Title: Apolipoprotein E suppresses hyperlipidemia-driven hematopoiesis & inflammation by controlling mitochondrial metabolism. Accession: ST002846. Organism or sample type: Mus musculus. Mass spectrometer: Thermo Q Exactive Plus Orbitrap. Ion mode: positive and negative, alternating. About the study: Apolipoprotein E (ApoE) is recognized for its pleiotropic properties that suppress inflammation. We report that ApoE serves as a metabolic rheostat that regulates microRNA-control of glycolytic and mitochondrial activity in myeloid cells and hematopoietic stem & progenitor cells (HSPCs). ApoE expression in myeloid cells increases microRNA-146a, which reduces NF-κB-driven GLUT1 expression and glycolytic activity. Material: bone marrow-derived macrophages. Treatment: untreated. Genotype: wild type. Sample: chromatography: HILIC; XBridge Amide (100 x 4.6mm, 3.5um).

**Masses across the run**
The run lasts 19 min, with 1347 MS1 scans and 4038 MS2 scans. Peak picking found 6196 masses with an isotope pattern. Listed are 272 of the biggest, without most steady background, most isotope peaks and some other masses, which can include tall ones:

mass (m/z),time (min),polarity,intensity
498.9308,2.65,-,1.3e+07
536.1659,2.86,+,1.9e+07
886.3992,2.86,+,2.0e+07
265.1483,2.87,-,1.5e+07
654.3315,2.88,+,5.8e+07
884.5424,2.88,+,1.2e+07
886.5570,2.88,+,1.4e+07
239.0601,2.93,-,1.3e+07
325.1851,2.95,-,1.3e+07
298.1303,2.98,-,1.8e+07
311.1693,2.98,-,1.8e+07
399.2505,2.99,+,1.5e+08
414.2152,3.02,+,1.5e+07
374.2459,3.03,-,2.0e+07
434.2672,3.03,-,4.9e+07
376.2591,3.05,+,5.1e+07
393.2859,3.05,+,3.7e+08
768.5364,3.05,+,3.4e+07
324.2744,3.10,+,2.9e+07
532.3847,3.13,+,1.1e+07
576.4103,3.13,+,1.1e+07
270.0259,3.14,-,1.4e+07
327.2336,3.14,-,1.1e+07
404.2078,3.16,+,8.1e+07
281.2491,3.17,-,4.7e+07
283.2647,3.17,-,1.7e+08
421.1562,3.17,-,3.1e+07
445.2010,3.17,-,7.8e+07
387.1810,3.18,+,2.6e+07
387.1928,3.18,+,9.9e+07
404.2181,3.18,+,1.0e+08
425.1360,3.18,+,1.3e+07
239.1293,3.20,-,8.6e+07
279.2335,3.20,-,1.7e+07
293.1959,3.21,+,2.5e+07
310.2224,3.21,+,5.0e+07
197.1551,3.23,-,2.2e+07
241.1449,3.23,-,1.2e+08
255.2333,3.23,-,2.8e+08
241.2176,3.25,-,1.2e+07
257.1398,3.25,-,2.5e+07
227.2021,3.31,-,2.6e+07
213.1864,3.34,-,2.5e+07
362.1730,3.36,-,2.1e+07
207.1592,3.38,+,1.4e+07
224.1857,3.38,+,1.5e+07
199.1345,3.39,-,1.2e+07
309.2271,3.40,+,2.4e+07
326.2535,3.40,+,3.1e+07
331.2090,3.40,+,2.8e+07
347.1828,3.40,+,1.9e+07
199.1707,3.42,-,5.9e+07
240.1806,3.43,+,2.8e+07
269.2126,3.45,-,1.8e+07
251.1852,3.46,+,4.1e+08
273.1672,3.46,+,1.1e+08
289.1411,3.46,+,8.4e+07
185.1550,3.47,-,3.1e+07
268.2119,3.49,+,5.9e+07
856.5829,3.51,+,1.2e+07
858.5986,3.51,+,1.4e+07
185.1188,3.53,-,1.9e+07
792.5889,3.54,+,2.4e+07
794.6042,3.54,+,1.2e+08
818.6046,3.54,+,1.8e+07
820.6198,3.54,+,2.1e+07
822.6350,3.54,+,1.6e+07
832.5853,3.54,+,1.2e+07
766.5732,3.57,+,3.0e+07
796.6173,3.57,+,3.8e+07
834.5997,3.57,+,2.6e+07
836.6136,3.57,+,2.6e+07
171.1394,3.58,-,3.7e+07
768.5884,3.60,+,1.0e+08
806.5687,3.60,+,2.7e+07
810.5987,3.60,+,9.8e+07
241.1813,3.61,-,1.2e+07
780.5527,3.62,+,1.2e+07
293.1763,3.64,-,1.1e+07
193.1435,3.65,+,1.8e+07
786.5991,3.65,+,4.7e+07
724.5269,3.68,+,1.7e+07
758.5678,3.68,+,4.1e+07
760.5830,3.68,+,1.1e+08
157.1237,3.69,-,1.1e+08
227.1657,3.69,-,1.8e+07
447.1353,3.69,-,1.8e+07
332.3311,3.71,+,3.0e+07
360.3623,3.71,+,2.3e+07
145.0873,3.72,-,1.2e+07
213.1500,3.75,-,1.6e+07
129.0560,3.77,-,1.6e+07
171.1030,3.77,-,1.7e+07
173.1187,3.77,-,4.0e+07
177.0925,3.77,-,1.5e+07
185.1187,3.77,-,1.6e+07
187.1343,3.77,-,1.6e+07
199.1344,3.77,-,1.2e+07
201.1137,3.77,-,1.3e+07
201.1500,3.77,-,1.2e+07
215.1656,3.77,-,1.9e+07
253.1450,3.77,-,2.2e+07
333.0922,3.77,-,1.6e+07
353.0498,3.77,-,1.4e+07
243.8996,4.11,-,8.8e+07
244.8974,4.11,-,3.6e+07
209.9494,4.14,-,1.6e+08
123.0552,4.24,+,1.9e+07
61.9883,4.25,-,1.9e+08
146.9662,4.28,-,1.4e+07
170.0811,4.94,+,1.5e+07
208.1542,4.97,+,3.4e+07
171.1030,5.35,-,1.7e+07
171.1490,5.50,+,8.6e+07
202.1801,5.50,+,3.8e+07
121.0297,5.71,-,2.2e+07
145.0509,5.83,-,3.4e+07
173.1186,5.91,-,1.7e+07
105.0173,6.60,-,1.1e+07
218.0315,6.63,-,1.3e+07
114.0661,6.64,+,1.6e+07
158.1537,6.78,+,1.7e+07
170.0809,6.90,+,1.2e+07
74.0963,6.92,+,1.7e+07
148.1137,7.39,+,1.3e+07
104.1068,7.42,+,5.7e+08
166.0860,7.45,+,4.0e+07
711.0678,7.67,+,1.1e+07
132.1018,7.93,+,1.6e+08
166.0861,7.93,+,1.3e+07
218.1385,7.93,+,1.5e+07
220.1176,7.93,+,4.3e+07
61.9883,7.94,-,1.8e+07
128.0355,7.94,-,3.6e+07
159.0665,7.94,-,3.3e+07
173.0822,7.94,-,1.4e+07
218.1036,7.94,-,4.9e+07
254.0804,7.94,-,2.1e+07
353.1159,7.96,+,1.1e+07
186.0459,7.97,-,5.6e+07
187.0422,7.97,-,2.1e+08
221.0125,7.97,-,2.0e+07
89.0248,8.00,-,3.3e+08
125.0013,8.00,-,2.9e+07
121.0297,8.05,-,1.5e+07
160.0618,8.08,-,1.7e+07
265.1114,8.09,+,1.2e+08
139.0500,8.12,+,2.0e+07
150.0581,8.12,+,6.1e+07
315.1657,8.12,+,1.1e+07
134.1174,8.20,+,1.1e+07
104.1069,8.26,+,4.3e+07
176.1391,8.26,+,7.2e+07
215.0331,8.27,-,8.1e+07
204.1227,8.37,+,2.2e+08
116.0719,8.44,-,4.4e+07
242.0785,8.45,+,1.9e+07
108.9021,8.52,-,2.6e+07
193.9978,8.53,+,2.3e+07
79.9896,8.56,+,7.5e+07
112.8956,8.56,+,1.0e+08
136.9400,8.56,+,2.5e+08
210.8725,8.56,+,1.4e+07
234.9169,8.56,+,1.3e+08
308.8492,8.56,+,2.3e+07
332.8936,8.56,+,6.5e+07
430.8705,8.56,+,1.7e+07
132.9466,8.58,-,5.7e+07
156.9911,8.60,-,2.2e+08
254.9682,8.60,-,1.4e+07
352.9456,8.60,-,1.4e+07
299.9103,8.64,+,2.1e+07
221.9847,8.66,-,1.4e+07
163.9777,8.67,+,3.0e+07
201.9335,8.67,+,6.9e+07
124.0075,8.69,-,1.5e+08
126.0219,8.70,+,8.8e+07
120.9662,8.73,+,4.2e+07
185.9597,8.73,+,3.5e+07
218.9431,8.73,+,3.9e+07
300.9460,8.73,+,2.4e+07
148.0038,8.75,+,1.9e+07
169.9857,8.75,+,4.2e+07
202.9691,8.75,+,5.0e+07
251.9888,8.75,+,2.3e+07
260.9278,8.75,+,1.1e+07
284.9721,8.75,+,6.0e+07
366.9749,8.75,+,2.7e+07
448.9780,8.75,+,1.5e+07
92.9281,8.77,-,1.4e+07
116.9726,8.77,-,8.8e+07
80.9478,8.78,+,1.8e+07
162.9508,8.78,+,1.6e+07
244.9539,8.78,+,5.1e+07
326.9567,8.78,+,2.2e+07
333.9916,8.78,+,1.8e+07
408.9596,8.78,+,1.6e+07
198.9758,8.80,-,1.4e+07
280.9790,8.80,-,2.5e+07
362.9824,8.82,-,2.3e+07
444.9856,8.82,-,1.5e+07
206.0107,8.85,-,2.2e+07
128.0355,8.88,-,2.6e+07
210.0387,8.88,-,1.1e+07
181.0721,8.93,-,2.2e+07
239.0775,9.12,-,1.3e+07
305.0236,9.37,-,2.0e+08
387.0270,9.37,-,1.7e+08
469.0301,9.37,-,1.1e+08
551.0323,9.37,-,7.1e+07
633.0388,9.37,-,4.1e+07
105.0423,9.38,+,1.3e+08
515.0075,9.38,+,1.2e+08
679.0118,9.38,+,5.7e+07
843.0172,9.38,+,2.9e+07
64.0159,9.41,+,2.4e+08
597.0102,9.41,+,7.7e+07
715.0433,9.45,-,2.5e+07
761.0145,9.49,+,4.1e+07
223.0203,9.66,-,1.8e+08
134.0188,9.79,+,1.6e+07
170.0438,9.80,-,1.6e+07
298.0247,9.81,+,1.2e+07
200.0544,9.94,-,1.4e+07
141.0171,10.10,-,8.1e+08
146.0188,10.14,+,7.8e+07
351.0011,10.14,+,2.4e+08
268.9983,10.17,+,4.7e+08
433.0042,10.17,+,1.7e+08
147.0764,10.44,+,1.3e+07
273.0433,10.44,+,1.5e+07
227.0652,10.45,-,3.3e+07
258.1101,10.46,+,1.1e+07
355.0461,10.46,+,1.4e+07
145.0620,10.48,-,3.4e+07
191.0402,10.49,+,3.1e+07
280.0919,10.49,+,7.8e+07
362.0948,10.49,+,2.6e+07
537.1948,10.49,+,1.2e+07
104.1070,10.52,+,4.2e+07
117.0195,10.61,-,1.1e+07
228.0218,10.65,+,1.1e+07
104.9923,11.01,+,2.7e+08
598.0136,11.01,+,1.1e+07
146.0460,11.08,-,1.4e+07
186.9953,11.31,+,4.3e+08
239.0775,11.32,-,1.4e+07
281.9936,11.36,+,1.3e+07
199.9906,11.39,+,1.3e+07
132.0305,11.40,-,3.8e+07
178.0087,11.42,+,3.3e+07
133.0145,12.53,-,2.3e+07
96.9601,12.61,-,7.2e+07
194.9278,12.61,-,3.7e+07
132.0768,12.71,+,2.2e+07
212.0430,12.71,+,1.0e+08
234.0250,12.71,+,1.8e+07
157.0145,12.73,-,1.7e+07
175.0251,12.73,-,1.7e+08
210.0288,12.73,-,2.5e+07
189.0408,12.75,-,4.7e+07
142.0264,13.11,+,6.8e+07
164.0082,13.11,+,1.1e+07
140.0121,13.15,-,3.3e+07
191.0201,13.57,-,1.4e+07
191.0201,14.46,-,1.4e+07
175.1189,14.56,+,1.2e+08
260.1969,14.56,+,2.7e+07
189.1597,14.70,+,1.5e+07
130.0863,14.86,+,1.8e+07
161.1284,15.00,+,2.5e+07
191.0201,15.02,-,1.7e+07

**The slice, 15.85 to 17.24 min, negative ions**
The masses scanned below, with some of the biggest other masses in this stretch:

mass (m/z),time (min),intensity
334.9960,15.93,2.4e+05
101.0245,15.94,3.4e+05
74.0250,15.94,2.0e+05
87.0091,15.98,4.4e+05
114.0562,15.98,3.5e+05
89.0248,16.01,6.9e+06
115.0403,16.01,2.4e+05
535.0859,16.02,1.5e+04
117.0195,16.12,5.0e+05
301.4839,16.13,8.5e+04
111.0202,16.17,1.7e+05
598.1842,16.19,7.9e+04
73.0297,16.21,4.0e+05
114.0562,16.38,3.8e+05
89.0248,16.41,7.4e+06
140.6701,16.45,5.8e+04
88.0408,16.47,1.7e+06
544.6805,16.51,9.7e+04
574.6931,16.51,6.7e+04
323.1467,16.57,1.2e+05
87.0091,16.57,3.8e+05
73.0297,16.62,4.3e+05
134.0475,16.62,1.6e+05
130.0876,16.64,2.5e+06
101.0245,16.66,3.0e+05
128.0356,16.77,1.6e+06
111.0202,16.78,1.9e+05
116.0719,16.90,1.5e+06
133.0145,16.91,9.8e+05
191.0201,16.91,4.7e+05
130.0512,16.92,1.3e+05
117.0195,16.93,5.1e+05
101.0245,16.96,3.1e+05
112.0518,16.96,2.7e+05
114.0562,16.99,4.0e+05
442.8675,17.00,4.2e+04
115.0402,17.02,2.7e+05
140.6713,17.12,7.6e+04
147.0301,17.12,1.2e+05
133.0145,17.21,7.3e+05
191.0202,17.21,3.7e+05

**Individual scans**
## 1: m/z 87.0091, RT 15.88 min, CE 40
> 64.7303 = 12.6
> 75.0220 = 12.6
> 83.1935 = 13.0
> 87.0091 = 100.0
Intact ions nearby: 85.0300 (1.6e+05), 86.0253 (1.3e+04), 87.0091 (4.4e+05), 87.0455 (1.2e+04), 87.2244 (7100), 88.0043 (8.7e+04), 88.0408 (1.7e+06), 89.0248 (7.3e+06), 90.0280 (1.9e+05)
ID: Tentative composition C3H3O3-. This scan alone may not settle the call.

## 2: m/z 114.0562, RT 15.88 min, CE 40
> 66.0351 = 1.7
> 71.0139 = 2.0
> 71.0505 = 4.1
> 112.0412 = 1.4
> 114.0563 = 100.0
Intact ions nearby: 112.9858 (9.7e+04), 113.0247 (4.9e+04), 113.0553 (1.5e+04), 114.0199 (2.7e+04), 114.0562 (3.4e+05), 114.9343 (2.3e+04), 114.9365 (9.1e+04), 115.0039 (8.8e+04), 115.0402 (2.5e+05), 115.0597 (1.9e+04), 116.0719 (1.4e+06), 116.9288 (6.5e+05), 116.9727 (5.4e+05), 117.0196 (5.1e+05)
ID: Ion formula C5H8NO2-; adduct and structure open. (p = 0.98).
Fragment ions:
  66.0351 C4H4N- loss of CH4O2
  71.0139 C3H3O2- loss of C2H5N
  71.0505 C4H7O- loss of HNCO
  114.0563 C5H8NO2- (precursor)

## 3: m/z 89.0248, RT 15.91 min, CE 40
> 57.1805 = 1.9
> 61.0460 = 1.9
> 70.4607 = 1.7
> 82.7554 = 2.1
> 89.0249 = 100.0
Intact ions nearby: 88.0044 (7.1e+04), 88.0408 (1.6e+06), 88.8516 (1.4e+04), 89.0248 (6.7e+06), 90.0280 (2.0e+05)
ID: Ion formula C3H5O3-; adduct and structure open. This scan alone may not settle the call.

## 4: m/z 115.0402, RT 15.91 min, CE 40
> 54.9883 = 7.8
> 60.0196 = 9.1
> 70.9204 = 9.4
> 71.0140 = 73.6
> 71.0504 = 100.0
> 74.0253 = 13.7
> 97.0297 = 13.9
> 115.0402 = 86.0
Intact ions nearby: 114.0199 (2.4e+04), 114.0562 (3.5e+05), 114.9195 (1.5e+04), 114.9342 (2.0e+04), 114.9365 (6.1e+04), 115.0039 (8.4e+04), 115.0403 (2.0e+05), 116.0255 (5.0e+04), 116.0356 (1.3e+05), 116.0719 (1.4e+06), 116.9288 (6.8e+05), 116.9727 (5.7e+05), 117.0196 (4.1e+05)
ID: C5H7O3-; most likely C5H8O3 as [M-H]-. No structure assigned. (p = 0.92).
Ranked candidates for C5H8O3 [M-H]-:
  27% 5-oxopentanoate, O=CCCCC(=O)O
  73% not listed
Fragment ions:
  71.0140 C3H3O2- loss of C2H4O
  71.0504 C4H7O- loss of CO2
  97.0297 C5H5O2- loss of H2O
  115.0402 C5H7O3- (precursor)

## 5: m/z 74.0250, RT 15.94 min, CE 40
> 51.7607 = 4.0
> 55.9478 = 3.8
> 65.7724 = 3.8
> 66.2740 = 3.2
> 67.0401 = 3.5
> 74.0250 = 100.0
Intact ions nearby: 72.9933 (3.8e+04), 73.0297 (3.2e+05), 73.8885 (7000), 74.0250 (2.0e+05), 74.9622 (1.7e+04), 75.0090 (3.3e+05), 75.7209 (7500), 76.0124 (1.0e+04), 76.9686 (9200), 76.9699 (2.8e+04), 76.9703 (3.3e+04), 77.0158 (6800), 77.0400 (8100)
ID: Ion formula C2H4NO2-; adduct and structure open. Possibly formed in the source.

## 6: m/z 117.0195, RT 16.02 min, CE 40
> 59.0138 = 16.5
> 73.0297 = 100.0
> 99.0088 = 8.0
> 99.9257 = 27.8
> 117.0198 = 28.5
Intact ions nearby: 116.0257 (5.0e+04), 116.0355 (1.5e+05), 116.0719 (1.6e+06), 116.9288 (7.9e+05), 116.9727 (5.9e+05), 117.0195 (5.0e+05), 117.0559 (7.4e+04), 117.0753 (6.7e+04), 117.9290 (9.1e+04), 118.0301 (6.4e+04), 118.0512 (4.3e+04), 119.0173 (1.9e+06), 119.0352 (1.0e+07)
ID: Ion formula C4H5O4-; adduct and structure open. (p = 1.00).
Fragment ions:
  59.0138 C2H3O2- loss of C2H2O2
  73.0297 C3H5O2- loss of CO2
  99.0088 C4H3O3- loss of H2O
  117.0198 C4H5O4- (precursor)

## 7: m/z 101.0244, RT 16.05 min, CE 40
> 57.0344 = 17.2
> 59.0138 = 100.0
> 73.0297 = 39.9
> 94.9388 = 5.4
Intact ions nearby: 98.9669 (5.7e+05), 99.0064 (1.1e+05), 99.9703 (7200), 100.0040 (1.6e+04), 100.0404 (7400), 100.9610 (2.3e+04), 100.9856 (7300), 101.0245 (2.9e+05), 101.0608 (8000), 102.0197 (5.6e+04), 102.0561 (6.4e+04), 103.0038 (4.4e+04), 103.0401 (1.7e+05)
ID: Ion formula C4H5O3-; adduct and structure open. (p = 1.00).
Fragment ions:
  57.0344 C3H5O- loss of CO2
  59.0138 C2H3O2- loss of C2H2O
  73.0297 C3H5O2- loss of CO

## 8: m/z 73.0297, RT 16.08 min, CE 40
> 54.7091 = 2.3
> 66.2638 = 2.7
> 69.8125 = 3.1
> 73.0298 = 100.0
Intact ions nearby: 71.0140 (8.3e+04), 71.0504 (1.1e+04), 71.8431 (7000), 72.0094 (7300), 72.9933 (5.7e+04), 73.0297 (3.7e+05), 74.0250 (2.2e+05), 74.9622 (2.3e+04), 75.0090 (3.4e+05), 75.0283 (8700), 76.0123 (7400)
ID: Tentative composition C3H5O2-. This scan alone may not settle the call.

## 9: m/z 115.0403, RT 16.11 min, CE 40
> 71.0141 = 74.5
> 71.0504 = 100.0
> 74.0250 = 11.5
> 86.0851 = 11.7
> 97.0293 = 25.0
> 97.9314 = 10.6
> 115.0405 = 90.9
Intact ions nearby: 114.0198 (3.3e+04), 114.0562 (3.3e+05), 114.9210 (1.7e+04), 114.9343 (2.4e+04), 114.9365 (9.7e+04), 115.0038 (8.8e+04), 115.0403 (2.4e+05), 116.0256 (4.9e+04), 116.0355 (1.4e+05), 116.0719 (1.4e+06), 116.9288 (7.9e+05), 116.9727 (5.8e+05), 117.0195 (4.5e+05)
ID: C5H7O3-; most likely C5H8O3 as [M-H]-. No structure assigned. (p = 0.91).
Ranked candidates for C5H8O3 [M-H]-:
  27% 5-oxopentanoate, O=CCCCC(=O)O
  73% not listed
Fragment ions:
  71.0141 C3H3O2- loss of C2H4O
  71.0504 C4H7O- loss of CO2
  97.0293 C5H5O2- loss of H2O
  115.0405 C5H7O3- (precursor)

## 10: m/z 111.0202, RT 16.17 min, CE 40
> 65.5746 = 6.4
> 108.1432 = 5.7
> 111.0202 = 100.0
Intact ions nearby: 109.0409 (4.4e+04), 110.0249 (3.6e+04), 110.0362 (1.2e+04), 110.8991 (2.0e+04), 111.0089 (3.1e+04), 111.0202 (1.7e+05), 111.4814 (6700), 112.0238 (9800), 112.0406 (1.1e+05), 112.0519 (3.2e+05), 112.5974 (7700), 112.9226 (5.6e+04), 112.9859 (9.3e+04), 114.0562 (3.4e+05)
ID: Ion formula C4H3N2O2-; adduct and structure open. This scan alone may not settle the call.

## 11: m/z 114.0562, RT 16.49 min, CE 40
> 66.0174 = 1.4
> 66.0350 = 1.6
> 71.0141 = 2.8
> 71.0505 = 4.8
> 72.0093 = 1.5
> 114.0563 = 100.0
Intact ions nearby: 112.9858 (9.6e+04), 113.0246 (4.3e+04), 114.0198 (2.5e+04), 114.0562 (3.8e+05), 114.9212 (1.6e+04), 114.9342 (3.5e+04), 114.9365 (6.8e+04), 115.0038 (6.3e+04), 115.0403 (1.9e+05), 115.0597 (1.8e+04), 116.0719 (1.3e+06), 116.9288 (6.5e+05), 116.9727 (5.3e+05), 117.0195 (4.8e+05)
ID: C5H8NO2-; most likely C5H9NO2 as [M-H]-. No structure assigned. (p = 0.75).
Ranked candidates for C5H9NO2 [M-H]-:
  33% 2-hydroxy-3-methylbut-3-enamide, C=C(C)C(O)C(N)=O
  67% not listed
Fragment ions:
  66.0350 C4H4N- loss of CH4O2
  71.0141 C3H3O2- loss of C2H5N
  71.0505 C4H7O- loss of HNCO
  72.0093 C2H2NO2- loss of C3H6
  114.0563 C5H8NO2- (precursor)

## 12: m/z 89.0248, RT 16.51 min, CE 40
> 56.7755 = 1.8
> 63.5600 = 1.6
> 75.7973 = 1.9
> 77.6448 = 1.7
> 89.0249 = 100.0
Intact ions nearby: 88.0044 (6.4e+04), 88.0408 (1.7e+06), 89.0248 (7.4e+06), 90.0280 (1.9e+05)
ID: Tentative composition C3H5O3-. This scan alone may not settle the call.

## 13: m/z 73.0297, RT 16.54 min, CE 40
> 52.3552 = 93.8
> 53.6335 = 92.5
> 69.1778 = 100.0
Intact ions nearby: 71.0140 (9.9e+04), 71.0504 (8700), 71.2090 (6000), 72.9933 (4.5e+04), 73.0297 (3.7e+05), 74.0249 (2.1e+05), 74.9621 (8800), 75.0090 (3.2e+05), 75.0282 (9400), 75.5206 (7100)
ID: Ion formula C3H5O2-; adduct and structure open. This scan alone may not settle the call. Some main peaks are unassigned, so the spectrum may be mixed.

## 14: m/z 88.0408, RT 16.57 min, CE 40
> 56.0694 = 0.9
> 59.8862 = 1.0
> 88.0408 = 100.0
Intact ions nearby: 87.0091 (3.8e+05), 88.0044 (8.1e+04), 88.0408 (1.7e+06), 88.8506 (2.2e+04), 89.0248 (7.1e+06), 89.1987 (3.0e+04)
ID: Ion formula C3H6NO2-; adduct and structure open. This scan alone may not settle the call.

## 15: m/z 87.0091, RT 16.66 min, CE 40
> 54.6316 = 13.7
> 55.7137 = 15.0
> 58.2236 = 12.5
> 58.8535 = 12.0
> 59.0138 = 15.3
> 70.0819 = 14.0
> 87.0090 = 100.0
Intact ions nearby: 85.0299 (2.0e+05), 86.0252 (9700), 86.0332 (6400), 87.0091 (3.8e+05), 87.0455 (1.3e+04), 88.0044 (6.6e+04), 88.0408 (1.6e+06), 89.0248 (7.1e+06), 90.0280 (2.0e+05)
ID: C3H3O3-; most likely C3H4O3 as [M-H]-. No structure assigned.

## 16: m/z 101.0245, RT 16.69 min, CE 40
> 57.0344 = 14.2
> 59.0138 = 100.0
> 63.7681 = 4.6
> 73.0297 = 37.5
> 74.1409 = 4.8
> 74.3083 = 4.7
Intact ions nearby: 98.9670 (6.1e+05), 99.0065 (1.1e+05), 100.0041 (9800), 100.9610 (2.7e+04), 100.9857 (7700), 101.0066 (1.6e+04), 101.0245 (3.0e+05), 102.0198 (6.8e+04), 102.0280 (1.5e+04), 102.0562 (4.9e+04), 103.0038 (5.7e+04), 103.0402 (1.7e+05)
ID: Ion formula C4H5O3-; adduct and structure open. (p = 1.00).
Fragment ions:
  57.0344 C3H5O- loss of CO2
  59.0138 C2H3O2- loss of C2H2O
  73.0297 C3H5O2- loss of CO

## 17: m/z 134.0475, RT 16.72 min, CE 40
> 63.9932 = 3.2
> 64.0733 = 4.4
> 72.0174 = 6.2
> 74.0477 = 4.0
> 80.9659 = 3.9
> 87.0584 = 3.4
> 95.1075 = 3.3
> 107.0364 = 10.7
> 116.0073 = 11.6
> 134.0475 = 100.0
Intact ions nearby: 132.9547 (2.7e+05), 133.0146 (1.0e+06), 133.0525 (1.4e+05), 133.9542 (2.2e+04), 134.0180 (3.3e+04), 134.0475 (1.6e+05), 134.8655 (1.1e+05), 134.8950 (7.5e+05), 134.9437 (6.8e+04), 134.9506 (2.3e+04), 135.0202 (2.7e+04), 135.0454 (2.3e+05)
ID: Ion formula C5H4N5-; adduct and structure open.

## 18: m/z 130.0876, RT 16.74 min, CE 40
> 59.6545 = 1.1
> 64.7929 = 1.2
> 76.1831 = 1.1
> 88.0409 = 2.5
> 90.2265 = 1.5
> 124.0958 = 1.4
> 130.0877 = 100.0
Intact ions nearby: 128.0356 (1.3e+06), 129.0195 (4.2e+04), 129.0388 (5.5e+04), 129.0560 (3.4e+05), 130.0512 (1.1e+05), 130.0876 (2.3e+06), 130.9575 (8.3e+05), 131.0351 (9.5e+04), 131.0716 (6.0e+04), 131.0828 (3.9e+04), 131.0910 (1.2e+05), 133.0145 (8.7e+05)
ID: Ion formula C6H12NO2-; adduct and structure open. This scan alone may not settle the call.

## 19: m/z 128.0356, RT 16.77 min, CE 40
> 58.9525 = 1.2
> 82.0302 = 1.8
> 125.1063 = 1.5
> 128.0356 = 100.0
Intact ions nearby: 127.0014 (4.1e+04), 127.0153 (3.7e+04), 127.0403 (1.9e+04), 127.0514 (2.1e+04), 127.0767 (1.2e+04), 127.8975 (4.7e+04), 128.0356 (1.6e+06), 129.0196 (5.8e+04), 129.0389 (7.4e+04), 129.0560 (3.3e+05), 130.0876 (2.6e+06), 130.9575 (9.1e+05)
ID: Ion formula C5H6NO3-; adduct and structure open.

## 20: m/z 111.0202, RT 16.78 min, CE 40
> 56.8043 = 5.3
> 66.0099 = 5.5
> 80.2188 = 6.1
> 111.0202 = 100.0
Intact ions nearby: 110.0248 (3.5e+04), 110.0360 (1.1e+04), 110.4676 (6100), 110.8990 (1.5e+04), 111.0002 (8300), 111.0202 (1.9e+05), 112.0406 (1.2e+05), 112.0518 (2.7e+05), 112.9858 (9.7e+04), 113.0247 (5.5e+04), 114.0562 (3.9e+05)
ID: Ion formula C4H3N2O2-; adduct and structure open. This scan alone may not settle the call.

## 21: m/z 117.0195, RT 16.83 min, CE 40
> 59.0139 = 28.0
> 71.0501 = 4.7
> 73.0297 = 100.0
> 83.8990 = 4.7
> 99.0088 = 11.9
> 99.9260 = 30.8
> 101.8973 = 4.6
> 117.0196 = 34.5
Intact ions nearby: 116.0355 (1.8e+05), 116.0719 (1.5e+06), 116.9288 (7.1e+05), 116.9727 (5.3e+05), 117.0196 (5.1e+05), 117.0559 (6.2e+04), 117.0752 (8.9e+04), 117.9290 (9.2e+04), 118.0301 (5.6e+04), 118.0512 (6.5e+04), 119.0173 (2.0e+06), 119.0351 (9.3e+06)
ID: Ion formula C4H5O4-; adduct and structure open. (p = 1.00).
Fragment ions:
  59.0139 C2H3O2- loss of C2H2O2
  73.0297 C3H5O2- loss of CO2
  99.0088 C4H3O3- loss of H2O
  117.0196 C4H5O4- (precursor)

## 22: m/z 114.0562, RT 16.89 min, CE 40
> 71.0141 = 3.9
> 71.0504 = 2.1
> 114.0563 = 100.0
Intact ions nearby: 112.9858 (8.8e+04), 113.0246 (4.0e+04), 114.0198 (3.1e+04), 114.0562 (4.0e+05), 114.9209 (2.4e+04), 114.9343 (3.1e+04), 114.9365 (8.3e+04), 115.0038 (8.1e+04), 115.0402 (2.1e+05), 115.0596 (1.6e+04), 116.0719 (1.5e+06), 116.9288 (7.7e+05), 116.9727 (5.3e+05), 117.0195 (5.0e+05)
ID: C5H8NO2-; most likely C5H9NO2 as [M-H]-. No structure assigned. (p = 0.93).
Fragment ions:
  71.0141 C3H3O2- loss of C2H5N
  71.0504 C4H7O- loss of HNCO
  114.0563 C5H8NO2- (precursor)

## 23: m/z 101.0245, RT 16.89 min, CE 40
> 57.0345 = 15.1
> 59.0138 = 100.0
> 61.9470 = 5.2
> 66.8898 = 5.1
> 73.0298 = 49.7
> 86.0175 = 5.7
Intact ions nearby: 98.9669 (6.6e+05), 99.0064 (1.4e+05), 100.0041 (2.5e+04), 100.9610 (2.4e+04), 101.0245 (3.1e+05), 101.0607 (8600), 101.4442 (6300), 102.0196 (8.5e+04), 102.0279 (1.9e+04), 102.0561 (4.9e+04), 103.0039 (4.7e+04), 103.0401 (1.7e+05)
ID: Ion formula C4H5O3-; adduct and structure open. (p = 1.00).
Fragment ions:
  57.0345 C3H5O- loss of CO2
  59.0138 C2H3O2- loss of C2H2O
  73.0298 C3H5O2- loss of CO

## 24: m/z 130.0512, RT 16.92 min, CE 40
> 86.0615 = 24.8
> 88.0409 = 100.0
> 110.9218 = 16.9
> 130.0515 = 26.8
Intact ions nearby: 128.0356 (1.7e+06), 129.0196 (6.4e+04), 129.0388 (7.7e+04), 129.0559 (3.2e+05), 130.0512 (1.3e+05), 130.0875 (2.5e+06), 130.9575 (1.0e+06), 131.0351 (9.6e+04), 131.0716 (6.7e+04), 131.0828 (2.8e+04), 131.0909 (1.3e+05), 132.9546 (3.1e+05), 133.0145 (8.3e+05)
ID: Ion formula C5H8NO3-; adduct and structure open. (p = 0.98). Class: Carboxylic acids and derivatives.
Fragment ions:
  86.0615 C4H8NO- loss of CO2
  88.0409 C3H6NO2- loss of C2H2O
  130.0515 C5H8NO3- (precursor)

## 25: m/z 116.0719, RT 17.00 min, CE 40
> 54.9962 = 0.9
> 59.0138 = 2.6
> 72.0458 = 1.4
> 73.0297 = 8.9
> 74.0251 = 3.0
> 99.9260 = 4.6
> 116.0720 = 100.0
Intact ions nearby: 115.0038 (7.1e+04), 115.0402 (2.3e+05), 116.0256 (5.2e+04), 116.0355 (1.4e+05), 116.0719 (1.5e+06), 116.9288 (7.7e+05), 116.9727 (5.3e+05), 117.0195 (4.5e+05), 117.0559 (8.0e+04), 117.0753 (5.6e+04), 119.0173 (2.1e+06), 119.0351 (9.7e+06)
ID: Ion formula C5H10NO2-; adduct and structure open. (p = 1.00).
Fragment ions:
  59.0138 C2H3O2- loss of C3H7N
  72.0458 C3H6NO- loss of C2H4O
  73.0297 C3H5O2- loss of C2H5N
  74.0251 C2H4NO2- loss of C3H6
  116.0720 C5H10NO2- (precursor)

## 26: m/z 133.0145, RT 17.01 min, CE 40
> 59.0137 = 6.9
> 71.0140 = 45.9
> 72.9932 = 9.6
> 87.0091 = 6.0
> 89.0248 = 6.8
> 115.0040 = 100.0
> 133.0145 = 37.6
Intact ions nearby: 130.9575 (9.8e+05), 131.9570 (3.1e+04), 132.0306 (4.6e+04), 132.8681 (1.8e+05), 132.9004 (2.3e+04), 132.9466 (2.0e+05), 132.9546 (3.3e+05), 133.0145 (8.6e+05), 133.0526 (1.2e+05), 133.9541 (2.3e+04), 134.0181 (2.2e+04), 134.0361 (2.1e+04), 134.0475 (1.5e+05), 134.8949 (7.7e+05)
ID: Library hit: Malic acid; C4H6O5; [M-H]-; O=C(O)CC(O)C(=O)O. No standard was run, so an isomer is possible.
Fragment ions:
  71.0140 C3H3O2- loss of CH2O3
  72.9932 C2HO3- loss of C2H4O2
  87.0091 C3H3O3- loss of CH2O2
  89.0248 C3H5O3- loss of CO2
  115.0040 C4H3O4- loss of H2O
  133.0145 C4H5O5- (precursor)

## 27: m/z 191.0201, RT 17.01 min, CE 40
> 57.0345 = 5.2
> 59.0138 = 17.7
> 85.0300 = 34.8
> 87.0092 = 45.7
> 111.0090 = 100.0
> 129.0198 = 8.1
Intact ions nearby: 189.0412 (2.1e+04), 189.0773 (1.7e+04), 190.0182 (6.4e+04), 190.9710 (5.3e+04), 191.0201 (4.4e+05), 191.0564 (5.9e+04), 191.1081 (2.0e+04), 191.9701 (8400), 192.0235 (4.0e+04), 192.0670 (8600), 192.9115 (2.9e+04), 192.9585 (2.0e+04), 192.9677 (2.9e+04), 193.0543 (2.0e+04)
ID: [M-H]-, C6H8O7, O=C(O)CC(O)(CC(=O)O)C(=O)O, Citric acid [level 2].
Fragment ions:
  57.0345 C3H5O-
  59.0138 C2H3O2- acetate or sugar cross-ring ion
  85.0300 C4H5O2-
  87.0092 C3H3O3-
  111.0090 C5H3O3- loss of CH4O4
  129.0198 C5H5O4- loss of CH2O3

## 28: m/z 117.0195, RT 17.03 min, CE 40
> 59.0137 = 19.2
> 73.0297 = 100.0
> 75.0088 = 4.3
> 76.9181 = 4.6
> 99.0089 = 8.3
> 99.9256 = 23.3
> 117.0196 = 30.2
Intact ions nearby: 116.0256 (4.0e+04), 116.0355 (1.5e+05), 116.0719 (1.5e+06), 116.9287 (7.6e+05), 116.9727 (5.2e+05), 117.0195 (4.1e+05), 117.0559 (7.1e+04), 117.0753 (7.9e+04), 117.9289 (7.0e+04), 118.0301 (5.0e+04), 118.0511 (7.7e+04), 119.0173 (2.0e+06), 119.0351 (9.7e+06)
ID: Ion formula C4H5O4-; adduct and structure open. (p = 1.00).
Fragment ions:
  59.0137 C2H3O2- loss of C2H2O2
  73.0297 C3H5O2- loss of CO2
  75.0088 C2H3O3- loss of C2H2O
  99.0089 C4H3O3- loss of H2O
  117.0196 C4H5O4- (precursor)

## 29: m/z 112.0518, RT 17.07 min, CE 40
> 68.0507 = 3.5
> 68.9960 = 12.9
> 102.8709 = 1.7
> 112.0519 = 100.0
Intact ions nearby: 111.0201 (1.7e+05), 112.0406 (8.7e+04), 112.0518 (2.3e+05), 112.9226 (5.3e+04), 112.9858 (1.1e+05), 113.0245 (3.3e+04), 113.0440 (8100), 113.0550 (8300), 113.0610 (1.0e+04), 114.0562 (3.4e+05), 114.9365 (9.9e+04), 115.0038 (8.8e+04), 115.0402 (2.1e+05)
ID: C4H6N3O-; most likely C4H7N3O as [M-H]-. No structure assigned.

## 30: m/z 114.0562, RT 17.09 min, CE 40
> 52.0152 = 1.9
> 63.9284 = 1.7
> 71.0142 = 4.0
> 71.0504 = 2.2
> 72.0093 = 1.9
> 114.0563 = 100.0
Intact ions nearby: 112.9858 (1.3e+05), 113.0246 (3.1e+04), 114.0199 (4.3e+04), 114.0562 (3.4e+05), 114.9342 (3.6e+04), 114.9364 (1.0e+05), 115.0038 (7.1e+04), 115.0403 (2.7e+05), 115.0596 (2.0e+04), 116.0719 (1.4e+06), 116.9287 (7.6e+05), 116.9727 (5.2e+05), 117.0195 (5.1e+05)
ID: C5H8NO2-; most likely C5H9NO2 as [M-H]-. No structure assigned. (p = 0.88).
Fragment ions:
  71.0142 C3H3O2- loss of C2H5N
  71.0504 C4H7O- loss of HNCO
  72.0093 C2H2NO2- loss of C3H6
  114.0563 C5H8NO2- (precursor)

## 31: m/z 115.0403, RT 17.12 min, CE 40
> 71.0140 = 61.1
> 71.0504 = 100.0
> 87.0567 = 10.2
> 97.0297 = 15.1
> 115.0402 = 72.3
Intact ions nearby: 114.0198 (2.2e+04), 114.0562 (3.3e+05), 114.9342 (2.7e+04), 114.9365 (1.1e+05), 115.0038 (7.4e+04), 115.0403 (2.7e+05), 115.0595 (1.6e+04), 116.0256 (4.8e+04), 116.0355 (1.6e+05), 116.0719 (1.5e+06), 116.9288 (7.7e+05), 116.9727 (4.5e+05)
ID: C5H7O3-; most likely C5H8O3 as [M-H]-. No structure assigned. (p = 0.98).
Ranked candidates for C5H8O3 [M-H]-:
  17% Levulinic acid, CC(=O)CCC(=O)O
  15% 5-oxopentanoate, O=CCCCC(=O)O
  68% not listed
Fragment ions:
  71.0140 C3H3O2- loss of C2H4O
  71.0504 C4H7O- loss of CO2
  97.0297 C5H5O2- loss of H2O
  115.0402 C5H7O3- (precursor)

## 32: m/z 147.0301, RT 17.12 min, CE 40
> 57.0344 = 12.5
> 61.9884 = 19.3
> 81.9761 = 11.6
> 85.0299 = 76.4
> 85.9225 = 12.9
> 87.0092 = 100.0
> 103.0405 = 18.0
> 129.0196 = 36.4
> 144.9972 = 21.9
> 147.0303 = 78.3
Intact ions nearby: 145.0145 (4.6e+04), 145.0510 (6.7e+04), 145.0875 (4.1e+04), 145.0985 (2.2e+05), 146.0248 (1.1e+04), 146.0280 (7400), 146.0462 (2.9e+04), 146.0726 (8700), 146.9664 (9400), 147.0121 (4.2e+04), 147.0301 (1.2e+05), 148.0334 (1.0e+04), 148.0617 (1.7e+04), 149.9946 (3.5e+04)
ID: Ion formula C5H7O5-; adduct and structure open. (p = 1.00).
Fragment ions:
  57.0344 C3H5O- loss of C2H2O4
  85.0299 C4H5O2- loss of CH2O3
  87.0092 C3H3O3- loss of C2H4O2
  103.0405 C4H7O3- loss of CO2
  129.0196 C5H5O4- loss of H2O
  147.0303 C5H7O5- (precursor)

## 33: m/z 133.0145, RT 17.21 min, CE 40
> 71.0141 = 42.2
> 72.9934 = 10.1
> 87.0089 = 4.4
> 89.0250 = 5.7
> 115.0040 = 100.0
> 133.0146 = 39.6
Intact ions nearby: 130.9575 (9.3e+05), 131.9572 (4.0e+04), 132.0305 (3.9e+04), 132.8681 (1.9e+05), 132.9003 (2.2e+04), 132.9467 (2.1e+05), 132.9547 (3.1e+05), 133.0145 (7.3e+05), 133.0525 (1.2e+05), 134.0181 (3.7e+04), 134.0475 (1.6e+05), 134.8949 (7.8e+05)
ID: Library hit: Malic acid; C4H6O5; [M-H]-; O=C(O)CC(O)C(=O)O. Class: Organic acids and derivatives > Hydroxy acids and derivatives.
Fragment ions:
  71.0141 C3H3O2- loss of CH2O3
  72.9934 C2HO3- loss of C2H4O2
  87.0089 C3H3O3- loss of CH2O2
  89.0250 C3H5O3- loss of CO2
  115.0040 C4H3O4- loss of H2O
  133.0146 C4H5O5- (precursor)

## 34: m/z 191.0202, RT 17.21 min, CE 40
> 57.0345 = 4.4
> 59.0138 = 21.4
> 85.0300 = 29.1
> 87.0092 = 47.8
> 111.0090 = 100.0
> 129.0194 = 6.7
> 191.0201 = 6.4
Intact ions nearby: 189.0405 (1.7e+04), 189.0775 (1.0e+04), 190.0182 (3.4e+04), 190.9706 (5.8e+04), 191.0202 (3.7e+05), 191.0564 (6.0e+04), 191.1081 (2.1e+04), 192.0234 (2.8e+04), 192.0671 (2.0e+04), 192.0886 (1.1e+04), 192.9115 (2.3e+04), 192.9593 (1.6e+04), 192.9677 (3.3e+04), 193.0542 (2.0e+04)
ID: Level 2: Citric acid | C6H8O7 | [M-H]- | C(=O)(O)C(O)(CC(=O)O)CC(=O)O A positional isomer or stereoisomer could give the same spectrum. Class: Organic acids and derivatives > Carboxylic acids and derivatives.
Fragment ions:
  57.0345 C3H5O-
  59.0138 C2H3O2- acetate or sugar cross-ring ion
  85.0300 C4H5O2-
  87.0092 C3H3O3-
  111.0090 C5H3O3- loss of CH4O4
  129.0194 C5H5O4- loss of CH2O3
  191.0201 C6H7O7- (precursor)

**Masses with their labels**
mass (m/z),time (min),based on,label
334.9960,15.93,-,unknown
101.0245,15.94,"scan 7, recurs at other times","C4H5O3- (perhaps background, or a peak's tail)"
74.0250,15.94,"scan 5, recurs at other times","probably C2H4NO2- (perhaps background, or a peak's tail)"
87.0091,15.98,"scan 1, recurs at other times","tentatively C3H3O3- (perhaps background, or a peak's tail)"
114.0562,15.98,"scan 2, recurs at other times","C5H8NO2- (perhaps background, or a peak's tail)"
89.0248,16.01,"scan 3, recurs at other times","probably C3H5O3- (perhaps background, or a peak's tail)"
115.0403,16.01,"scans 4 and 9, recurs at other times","probably C5H8O3 [M-H]- (perhaps background, or a peak's tail)"
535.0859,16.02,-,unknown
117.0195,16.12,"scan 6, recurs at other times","C4H5O4- (perhaps background, or a peak's tail)"
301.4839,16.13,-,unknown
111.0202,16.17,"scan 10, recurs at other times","probably C4H3N2O2- (perhaps background, or a peak's tail)"
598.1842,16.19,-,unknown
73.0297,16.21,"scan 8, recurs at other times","tentatively C3H5O2- (perhaps background, or a peak's tail)"
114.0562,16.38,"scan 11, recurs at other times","probably C5H9NO2 [M-H]- (perhaps background, or a peak's tail)"
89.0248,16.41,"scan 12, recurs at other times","tentatively C3H5O3- (perhaps background, or a peak's tail)"
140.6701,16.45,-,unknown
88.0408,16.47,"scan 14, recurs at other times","probably C3H6NO2- (perhaps background, or a peak's tail)"
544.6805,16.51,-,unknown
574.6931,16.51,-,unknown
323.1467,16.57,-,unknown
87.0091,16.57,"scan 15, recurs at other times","probably C3H4O3 [M-H]- (perhaps background, or a peak's tail)"
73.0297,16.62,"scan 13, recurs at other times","probably C3H5O2- (the spectrum may be mixed) (perhaps background, or a peak's tail)"
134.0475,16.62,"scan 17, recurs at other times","probably C5H4N5- (perhaps background, or a peak's tail)"
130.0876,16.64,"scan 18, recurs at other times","probably C6H12NO2- (perhaps background, or a peak's tail)"
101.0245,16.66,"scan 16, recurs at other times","C4H5O3- (perhaps background, or a peak's tail)"
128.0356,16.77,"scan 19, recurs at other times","probably C5H6NO3- (perhaps background, or a peak's tail)"
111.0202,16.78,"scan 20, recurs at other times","probably C4H3N2O2- (perhaps background, or a peak's tail)"
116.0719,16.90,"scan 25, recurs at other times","C5H10NO2- (perhaps background, or a peak's tail)"
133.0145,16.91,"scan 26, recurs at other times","putatively Malic acid, C4H6O5 [M-H]- (perhaps background, or a peak's tail)"
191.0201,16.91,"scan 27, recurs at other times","putatively Citric acid, C6H8O7 [M-H]- (perhaps background, or a peak's tail)"
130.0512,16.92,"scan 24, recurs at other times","C5H8NO3- (perhaps background, or a peak's tail)"
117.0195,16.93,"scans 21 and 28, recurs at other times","C4H5O4- (perhaps background, or a peak's tail)"
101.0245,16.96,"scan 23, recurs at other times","C4H5O3- (perhaps background, or a peak's tail)"
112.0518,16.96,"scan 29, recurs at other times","probably C4H7N3O [M-H]- (perhaps background, or a peak's tail)"
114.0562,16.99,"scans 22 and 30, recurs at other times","probably C5H9NO2 [M-H]- (perhaps background, or a peak's tail)"
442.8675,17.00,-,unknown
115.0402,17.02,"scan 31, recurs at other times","probably C5H8O3 [M-H]- (perhaps background, or a peak's tail)"
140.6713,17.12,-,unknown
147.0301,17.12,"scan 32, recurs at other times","C5H7O5- (perhaps background, or a peak's tail)"
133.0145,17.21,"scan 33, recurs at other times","putatively Malic acid, C4H6O5 [M-H]- (perhaps background, or a peak's tail)"
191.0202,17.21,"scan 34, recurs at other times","putatively Citric acid, C6H8O7 [M-H]- (perhaps background, or a peak's tail)"